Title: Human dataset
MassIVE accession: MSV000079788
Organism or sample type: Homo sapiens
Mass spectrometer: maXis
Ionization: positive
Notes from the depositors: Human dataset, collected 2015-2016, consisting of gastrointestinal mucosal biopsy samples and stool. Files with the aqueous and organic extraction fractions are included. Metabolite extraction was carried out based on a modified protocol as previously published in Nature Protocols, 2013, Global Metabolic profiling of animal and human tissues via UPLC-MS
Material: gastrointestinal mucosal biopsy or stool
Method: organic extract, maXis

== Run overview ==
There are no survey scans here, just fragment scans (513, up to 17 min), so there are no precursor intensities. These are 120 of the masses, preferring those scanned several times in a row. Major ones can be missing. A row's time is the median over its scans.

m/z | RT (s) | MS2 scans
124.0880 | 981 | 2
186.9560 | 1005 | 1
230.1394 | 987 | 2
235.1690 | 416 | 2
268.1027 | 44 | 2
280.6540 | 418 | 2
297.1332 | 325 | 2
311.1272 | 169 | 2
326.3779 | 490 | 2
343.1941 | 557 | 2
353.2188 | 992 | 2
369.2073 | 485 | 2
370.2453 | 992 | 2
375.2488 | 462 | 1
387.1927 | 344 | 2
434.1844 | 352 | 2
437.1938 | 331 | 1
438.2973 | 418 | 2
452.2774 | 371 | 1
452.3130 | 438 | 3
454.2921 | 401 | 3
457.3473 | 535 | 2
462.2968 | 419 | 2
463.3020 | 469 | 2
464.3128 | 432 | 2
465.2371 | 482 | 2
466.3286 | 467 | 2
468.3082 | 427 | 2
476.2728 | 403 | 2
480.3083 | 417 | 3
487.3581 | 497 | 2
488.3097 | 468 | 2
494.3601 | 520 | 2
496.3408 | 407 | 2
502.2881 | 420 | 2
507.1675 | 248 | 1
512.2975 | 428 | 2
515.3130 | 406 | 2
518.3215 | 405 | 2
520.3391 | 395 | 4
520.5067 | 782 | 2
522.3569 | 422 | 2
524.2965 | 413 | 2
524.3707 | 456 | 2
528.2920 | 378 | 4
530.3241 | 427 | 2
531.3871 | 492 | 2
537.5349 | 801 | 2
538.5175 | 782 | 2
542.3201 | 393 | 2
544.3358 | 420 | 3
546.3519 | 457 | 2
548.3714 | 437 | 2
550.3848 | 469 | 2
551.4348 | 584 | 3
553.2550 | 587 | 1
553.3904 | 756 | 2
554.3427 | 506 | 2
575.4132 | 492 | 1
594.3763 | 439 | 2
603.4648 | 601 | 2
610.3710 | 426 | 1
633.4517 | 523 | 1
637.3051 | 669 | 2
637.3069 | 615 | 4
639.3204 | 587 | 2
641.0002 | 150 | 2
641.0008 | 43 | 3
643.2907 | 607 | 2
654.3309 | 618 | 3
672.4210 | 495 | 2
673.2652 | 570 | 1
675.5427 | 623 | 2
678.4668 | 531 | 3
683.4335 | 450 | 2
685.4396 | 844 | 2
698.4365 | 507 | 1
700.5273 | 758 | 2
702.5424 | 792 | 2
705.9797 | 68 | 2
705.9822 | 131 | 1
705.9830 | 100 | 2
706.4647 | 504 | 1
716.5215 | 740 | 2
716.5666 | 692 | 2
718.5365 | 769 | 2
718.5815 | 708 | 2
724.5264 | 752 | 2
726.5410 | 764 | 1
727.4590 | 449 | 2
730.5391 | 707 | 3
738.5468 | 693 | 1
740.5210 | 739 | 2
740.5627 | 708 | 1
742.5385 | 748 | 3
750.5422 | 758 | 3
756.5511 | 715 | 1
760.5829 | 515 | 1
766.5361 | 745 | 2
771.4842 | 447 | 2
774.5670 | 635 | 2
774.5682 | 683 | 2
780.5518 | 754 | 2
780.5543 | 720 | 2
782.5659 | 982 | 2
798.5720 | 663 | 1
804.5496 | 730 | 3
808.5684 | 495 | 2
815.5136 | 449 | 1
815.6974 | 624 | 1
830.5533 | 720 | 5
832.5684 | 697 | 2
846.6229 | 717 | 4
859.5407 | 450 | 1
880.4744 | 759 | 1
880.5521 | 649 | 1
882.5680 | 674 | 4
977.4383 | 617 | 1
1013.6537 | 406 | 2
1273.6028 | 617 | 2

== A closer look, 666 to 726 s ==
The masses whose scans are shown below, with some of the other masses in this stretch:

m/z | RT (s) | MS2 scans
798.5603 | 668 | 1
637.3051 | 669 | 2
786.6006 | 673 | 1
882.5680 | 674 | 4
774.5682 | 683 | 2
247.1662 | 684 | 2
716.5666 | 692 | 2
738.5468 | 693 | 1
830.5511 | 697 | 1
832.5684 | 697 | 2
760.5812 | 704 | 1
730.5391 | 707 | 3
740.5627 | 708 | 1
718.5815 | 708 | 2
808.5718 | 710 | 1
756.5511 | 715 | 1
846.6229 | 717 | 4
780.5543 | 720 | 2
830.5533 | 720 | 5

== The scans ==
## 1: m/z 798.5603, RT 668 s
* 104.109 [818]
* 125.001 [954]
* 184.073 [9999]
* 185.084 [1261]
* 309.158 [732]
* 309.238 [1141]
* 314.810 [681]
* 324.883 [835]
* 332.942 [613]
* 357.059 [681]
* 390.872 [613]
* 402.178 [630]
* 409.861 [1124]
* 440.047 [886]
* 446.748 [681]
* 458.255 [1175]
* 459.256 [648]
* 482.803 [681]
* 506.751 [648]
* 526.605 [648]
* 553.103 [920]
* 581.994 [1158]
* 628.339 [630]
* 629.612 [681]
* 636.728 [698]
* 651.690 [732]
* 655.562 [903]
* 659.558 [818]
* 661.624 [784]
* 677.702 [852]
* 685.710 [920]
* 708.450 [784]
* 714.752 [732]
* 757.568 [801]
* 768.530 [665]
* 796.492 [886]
Likely the lipid PC 36:4;O (C44H80NO9P, [M+H]+).
Peak assignments:
- 309.158: C17H26O3P+
- 655.562: C43H75O4+ (CH6NO5P lost)
- 659.558: C42H75O5+ (C2H6NO4P lost)

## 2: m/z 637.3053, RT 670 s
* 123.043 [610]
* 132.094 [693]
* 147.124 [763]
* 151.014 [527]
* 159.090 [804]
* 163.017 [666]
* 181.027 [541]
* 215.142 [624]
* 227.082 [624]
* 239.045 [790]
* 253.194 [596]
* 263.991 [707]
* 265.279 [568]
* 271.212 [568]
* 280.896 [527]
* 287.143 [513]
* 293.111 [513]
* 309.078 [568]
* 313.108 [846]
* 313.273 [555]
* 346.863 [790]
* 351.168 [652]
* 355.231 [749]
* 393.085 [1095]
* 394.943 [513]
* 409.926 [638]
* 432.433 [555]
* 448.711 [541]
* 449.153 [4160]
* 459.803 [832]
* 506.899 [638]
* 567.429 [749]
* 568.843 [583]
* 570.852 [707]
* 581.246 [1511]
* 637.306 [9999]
Losses from the precursor: C4H8 to 581.246. Low-mass fragments fit 147.124 C5H15N4O+. No confident formula. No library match.

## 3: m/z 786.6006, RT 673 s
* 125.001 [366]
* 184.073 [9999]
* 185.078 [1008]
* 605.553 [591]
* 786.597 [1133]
Composition C44H85NO8P+; not identified further. Class: Glycerophospholipids.

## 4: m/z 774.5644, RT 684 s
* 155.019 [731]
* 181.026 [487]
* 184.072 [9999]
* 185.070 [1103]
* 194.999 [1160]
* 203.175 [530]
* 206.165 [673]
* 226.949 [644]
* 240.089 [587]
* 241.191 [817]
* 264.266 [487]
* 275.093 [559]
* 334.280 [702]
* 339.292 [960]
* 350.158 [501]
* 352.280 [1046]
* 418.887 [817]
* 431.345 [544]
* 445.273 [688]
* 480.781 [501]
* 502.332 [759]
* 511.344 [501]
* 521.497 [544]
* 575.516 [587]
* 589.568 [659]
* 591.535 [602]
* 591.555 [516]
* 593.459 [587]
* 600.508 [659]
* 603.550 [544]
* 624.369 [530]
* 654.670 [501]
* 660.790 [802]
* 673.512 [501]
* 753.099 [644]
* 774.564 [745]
Tentative composition C42H81NO9P+.
Peak assignments:
- 181.026: C5H10O5P+
- 445.273: C23H42O6P+
- 589.568: C36H78O3P+ (C6H3NO6 lost)
- 591.535: C38H71O4+ (C4H10NO5P lost)
- 600.508: C35H71NO4P+ (C7H10O5 lost)
- 673.512: C38H74O7P+ (C4H7NO2 lost)
- 774.564: C42H81NO9P+ precursor

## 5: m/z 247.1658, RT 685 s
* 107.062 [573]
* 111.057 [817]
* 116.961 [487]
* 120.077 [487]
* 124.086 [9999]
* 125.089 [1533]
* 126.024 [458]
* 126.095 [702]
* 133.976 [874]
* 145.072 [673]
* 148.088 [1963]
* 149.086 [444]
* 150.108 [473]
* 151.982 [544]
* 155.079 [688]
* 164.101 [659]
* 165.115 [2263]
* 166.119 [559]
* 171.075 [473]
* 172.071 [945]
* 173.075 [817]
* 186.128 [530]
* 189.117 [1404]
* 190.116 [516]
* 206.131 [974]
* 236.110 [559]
Tentative composition C12H19N6+. The call may need more than this one scan.
Peak assignments:
- 124.086: C6H10N3+ (C6H9N3 lost)

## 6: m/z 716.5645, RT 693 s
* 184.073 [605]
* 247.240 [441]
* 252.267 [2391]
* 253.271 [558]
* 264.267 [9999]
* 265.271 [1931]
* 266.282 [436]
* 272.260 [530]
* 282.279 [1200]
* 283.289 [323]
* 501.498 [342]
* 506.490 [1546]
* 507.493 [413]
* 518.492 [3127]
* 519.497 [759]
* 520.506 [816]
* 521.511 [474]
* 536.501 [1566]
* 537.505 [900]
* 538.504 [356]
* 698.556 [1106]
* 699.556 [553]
Likely formula C40H77NO9 ([M+H]+, ion C40H78NO9+). Class: Sphingolipids.
Peak assignments:
- 247.240: C18H31+
- 252.267: C17H34N+
- 264.267: C18H34N+
- 266.282: C18H36N+
- 282.279: C18H36NO+
- 506.490: C33H64NO2+
- 518.492: C34H64NO2+ (C6H14O7 lost)
- 520.506: C34H66NO2+ (C6H12O7 lost)
- 521.511: C38H65+
- 536.501: C34H66NO3+ (C6H12O6 lost)
- 537.505: C38H65O+
- 698.556: C40H76NO8+ (H2O lost)

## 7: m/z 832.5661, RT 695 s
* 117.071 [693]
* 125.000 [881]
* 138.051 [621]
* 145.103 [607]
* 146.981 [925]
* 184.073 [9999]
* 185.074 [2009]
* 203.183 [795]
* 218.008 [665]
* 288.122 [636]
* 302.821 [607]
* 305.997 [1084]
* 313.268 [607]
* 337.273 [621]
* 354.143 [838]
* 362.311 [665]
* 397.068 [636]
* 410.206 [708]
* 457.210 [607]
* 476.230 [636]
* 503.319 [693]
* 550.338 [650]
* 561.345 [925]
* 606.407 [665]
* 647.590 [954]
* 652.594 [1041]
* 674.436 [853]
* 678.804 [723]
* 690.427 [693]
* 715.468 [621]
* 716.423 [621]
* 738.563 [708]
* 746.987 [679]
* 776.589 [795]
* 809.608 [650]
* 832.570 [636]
Likely formula C44H82NO11P ([M+H]+, ion C44H83NO11P+).
Peak assignments:
- 117.071: C9H9+
- 125.000: C2H6O4P+
- 288.122: C16H18NO4+
- 337.273: C21H37O3+
- 410.206: C21H33NO5P+
- 606.407: C31H61NO8P+
- 674.436: C35H65NO9P+ (C9H18O2 lost)
- 690.427: C35H65NO10P+ (C9H18O lost)
- 715.468: C42H68O7P+
- 832.570: C44H83NO11P+ precursor
Chance of each structure for C44H82NO11P [M+H]+:
- p-isopgf2-pc, CCCCCCCCCCCCCCCC(=O)OCC(COP(=O)([O-])OCC[N+](C)(C)C)OC(=O)CCCC=CCC1C(O)CC(O)C1C=CC(O)CCCCC (21%)
- CCCCCCCCCCCCCCCCOCC(COP(=O)([O-])OCC[N+](C)(C)C)OC(=O)CCCC=CCC1C2CC(OO2)C1C=CC(CCCCC)OO (5%)
- CCC=CCC(O)C=CC1OC(O)CC(O)C1CC=CCCCC(=O)OC(COCCCCCCCCCCCCCCCC)COP(=O)([O-])OCC[N+](C)(C)C (4%)
- not listed (70%)

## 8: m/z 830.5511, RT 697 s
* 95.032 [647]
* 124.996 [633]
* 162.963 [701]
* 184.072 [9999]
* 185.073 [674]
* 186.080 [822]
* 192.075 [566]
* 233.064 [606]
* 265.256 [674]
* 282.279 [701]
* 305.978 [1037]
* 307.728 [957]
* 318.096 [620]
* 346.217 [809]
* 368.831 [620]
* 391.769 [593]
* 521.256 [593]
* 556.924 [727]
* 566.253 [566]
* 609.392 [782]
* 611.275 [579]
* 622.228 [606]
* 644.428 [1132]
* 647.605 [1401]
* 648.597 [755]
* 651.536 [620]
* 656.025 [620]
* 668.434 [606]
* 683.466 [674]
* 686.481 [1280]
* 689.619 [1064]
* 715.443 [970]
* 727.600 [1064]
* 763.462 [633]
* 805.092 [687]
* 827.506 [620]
[M+H]+ of C44H80NO11P; a weak lead is CCCCCCC=CCCCCCCCC(=O)OCC(COP(=O)([O-])OCC[N+](C)(C)C)OC(=O)CCCCCCC1C(=O)CC(O)C1C=CC(O)CCCCC or something close to it.
Peak assignments:
- 233.064: C9H13O7+
- 282.279: C18H36NO+
- 346.217: C24H28NO+
- 609.392: C34H58O7P+
- 644.428: C34H63NO8P+ (C10H18O3 lost)

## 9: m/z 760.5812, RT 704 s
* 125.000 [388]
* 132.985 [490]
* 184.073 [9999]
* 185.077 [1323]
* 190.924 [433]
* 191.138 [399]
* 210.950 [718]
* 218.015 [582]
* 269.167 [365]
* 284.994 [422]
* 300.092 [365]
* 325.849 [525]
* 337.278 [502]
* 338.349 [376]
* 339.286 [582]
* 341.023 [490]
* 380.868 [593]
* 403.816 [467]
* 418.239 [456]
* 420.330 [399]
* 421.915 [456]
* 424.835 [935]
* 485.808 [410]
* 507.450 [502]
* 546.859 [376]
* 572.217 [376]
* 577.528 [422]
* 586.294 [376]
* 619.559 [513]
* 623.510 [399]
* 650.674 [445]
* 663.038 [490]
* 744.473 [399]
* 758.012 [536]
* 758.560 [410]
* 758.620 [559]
Composition C42H83NO8P+; not identified further.
Peak assignments:
- 339.286: C21H39O3+
- 507.450: C29H64O4P+

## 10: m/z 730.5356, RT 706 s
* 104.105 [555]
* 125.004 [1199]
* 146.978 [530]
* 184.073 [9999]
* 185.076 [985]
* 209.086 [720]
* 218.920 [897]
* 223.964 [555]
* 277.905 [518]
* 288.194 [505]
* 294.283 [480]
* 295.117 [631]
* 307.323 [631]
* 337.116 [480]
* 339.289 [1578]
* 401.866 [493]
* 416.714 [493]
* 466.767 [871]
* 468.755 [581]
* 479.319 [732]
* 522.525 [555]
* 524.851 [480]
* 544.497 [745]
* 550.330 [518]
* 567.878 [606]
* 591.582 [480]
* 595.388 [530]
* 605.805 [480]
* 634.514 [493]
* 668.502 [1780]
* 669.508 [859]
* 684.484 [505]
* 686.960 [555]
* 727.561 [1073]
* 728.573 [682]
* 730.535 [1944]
Likely the lipid PC 32:2 (C40H76NO8P, [M+H]+).
Peak assignments:
- 288.194: C18H26NO2+
- 337.116: C17H22O5P+
- 339.289: C21H39O3+
- 522.525: C34H68NO2+
- 634.514: C35H73NO6P+ (C5H4O2 lost)
- 668.502: C38H71NO6P+ (C2H6O2 lost)
- 730.535: C40H77NO8P+ precursor

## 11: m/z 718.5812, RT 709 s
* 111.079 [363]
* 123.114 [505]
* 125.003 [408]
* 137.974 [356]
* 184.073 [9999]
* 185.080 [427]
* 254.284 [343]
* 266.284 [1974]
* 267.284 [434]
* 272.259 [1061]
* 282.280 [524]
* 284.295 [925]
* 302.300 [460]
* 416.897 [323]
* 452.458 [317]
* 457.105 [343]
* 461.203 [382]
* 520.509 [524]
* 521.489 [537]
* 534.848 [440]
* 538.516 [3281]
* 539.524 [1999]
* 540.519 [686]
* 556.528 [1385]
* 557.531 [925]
Losses from the precursor: C6H10O5 to 556.528, C6H12O6 to 538.516. No confident formula. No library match. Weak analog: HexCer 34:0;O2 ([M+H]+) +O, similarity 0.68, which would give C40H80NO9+.

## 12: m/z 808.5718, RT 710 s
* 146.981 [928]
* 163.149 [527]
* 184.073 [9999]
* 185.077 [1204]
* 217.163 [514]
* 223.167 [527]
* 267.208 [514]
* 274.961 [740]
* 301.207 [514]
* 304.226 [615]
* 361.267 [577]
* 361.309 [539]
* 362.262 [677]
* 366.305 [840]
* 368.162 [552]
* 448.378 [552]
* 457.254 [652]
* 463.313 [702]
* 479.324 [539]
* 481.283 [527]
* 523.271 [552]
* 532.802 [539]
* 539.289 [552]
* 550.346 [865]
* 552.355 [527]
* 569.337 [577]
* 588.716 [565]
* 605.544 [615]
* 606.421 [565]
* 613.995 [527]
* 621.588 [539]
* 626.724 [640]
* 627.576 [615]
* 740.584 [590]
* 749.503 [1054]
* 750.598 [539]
Tentative composition C42H83NO11P+.
Peak assignments:
- 163.149: C12H19+
- 304.226: C19H30NO2+
- 361.309: C24H41O2+
- 448.378: C28H50NO3+
- 457.254: C20H42O9P+
- 550.346: C27H53NO8P+
Chance of each structure for C42H82NO11P [M+H]+:
- CCCCCCCCCCCCCCCC(=O)OCC(COP(=O)([O-])OCC[N+](C)(C)C)OC(=O)CCCCCCCC1OOC(CCCCCCCC)O1 (40%)
- not listed (60%)

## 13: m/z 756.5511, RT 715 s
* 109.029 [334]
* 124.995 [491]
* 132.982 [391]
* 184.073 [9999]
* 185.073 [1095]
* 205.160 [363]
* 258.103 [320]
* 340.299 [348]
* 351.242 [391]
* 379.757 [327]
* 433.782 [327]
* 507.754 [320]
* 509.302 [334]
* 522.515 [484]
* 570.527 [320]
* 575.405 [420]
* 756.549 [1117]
PC 34:3, C42H78NO8P, [M+H]+; phosphatidylcholine by its class-specific fragments.
Peak assignments:
- 575.405: C31H60O7P+ (C11H19NO lost)
- 756.549: C42H79NO8P+ precursor

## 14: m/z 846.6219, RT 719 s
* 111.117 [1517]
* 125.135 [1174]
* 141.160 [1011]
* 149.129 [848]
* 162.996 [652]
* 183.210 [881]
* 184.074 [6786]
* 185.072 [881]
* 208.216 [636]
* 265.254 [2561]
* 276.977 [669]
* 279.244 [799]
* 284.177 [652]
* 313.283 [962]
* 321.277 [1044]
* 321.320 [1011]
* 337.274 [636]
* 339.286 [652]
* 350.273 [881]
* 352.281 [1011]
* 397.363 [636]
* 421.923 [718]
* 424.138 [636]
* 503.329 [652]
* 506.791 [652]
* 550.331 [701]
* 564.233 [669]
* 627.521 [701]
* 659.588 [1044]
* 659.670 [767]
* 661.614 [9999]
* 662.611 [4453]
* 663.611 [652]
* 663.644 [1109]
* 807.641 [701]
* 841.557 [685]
Level 3: PS 40:1 | C46H88NO10P | [M+H]+.
Peak assignments:
- 111.117: C8H15+
- 183.210: C13H27+
- 265.254: C18H33O+
- 321.277: C21H37O2+
- 337.274: C21H37O3+
- 339.286: C21H39O3+
- 352.281: C21H38NO3+
- 397.363: C25H49O3+
- 503.329: C23H52O9P+
- 627.521: C37H71O7+
- 659.670: C45H87O2+ (CH2NO8P lost)
- 661.614: C43H81O4+ (C3H8NO6P lost)

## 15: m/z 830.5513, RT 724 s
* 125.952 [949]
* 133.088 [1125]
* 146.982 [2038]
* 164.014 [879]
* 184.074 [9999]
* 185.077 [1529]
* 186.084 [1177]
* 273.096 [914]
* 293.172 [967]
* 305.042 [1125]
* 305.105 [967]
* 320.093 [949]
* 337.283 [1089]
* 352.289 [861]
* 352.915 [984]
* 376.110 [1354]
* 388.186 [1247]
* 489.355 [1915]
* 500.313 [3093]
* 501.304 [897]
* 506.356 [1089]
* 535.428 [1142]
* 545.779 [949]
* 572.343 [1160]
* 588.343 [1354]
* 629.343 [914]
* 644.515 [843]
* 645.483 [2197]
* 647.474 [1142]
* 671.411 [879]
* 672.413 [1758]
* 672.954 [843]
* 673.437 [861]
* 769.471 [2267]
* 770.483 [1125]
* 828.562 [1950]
Tentative composition C44H81NO11P+.
Peak assignments:
- 273.096: C12H17O7+
- 293.172: C17H25O4+
- 320.093: C19H14NO4+
- 388.186: C18H31NO6P+
- 489.355: C30H49O5+
- 500.313: C26H47NO6P+
- 506.356: C26H53NO6P+
- 535.428: C33H60O3P+
- 629.343: C32H54O10P+
- 644.515: C40H71NO3P+ (C4H10O8 lost)

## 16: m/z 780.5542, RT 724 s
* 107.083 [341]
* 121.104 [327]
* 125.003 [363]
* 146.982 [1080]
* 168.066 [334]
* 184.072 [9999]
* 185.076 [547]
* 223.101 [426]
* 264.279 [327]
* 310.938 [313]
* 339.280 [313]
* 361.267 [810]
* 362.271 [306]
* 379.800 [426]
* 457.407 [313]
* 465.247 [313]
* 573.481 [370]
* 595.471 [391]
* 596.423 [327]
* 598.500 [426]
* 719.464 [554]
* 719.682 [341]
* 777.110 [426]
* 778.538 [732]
Likely formula C44H78NO8P ([M+H]+, ion C44H79NO8P+).

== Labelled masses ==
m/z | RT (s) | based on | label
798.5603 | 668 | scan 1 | likely PC 36:4;O, C44H80NO9P [M+H]+
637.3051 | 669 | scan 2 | unknown
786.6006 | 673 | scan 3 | C44H85NO8P+
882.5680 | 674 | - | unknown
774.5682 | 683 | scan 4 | tentatively C42H81NO9P+
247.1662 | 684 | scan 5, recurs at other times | tentatively C12H19N6+ (perhaps background, or a peak's tail)
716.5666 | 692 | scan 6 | probably C40H77NO9 [M+H]+
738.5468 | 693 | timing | probably [M+Na]+ of the molecule that gives 716.5666 (C40H77NO9)
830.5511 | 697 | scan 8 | tentatively CCCCCCC=CCCCCCCCC(=O)OCC(COP(=O)([O-])OCC[N+](C)(C)C)OC(=O)CCCCCCC1C(=O)CC(O)C1C=CC(O)CCCCC or an isomer, C44H80NO11P [M+H]+
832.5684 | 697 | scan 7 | probably C44H82NO11P [M+H]+
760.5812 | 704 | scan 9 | C42H83NO8P+
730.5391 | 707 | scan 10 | likely PC 32:2, C40H76NO8P [M+H]+
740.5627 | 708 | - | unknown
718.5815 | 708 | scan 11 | unknown
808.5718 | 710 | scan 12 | tentatively C42H83NO11P+
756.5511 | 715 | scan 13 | PC 34:3, C42H78NO8P [M+H]+
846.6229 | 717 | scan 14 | PS 40:1, C46H88NO10P [M+H]+
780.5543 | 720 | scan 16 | probably C44H78NO8P [M+H]+
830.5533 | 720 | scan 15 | tentatively C44H81NO11P+

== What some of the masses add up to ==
- At 692 s, 2 masses probably come from one molecule, C40H77NO9: 716.5666 [M+H]+ and 738.5468 [M+Na]+.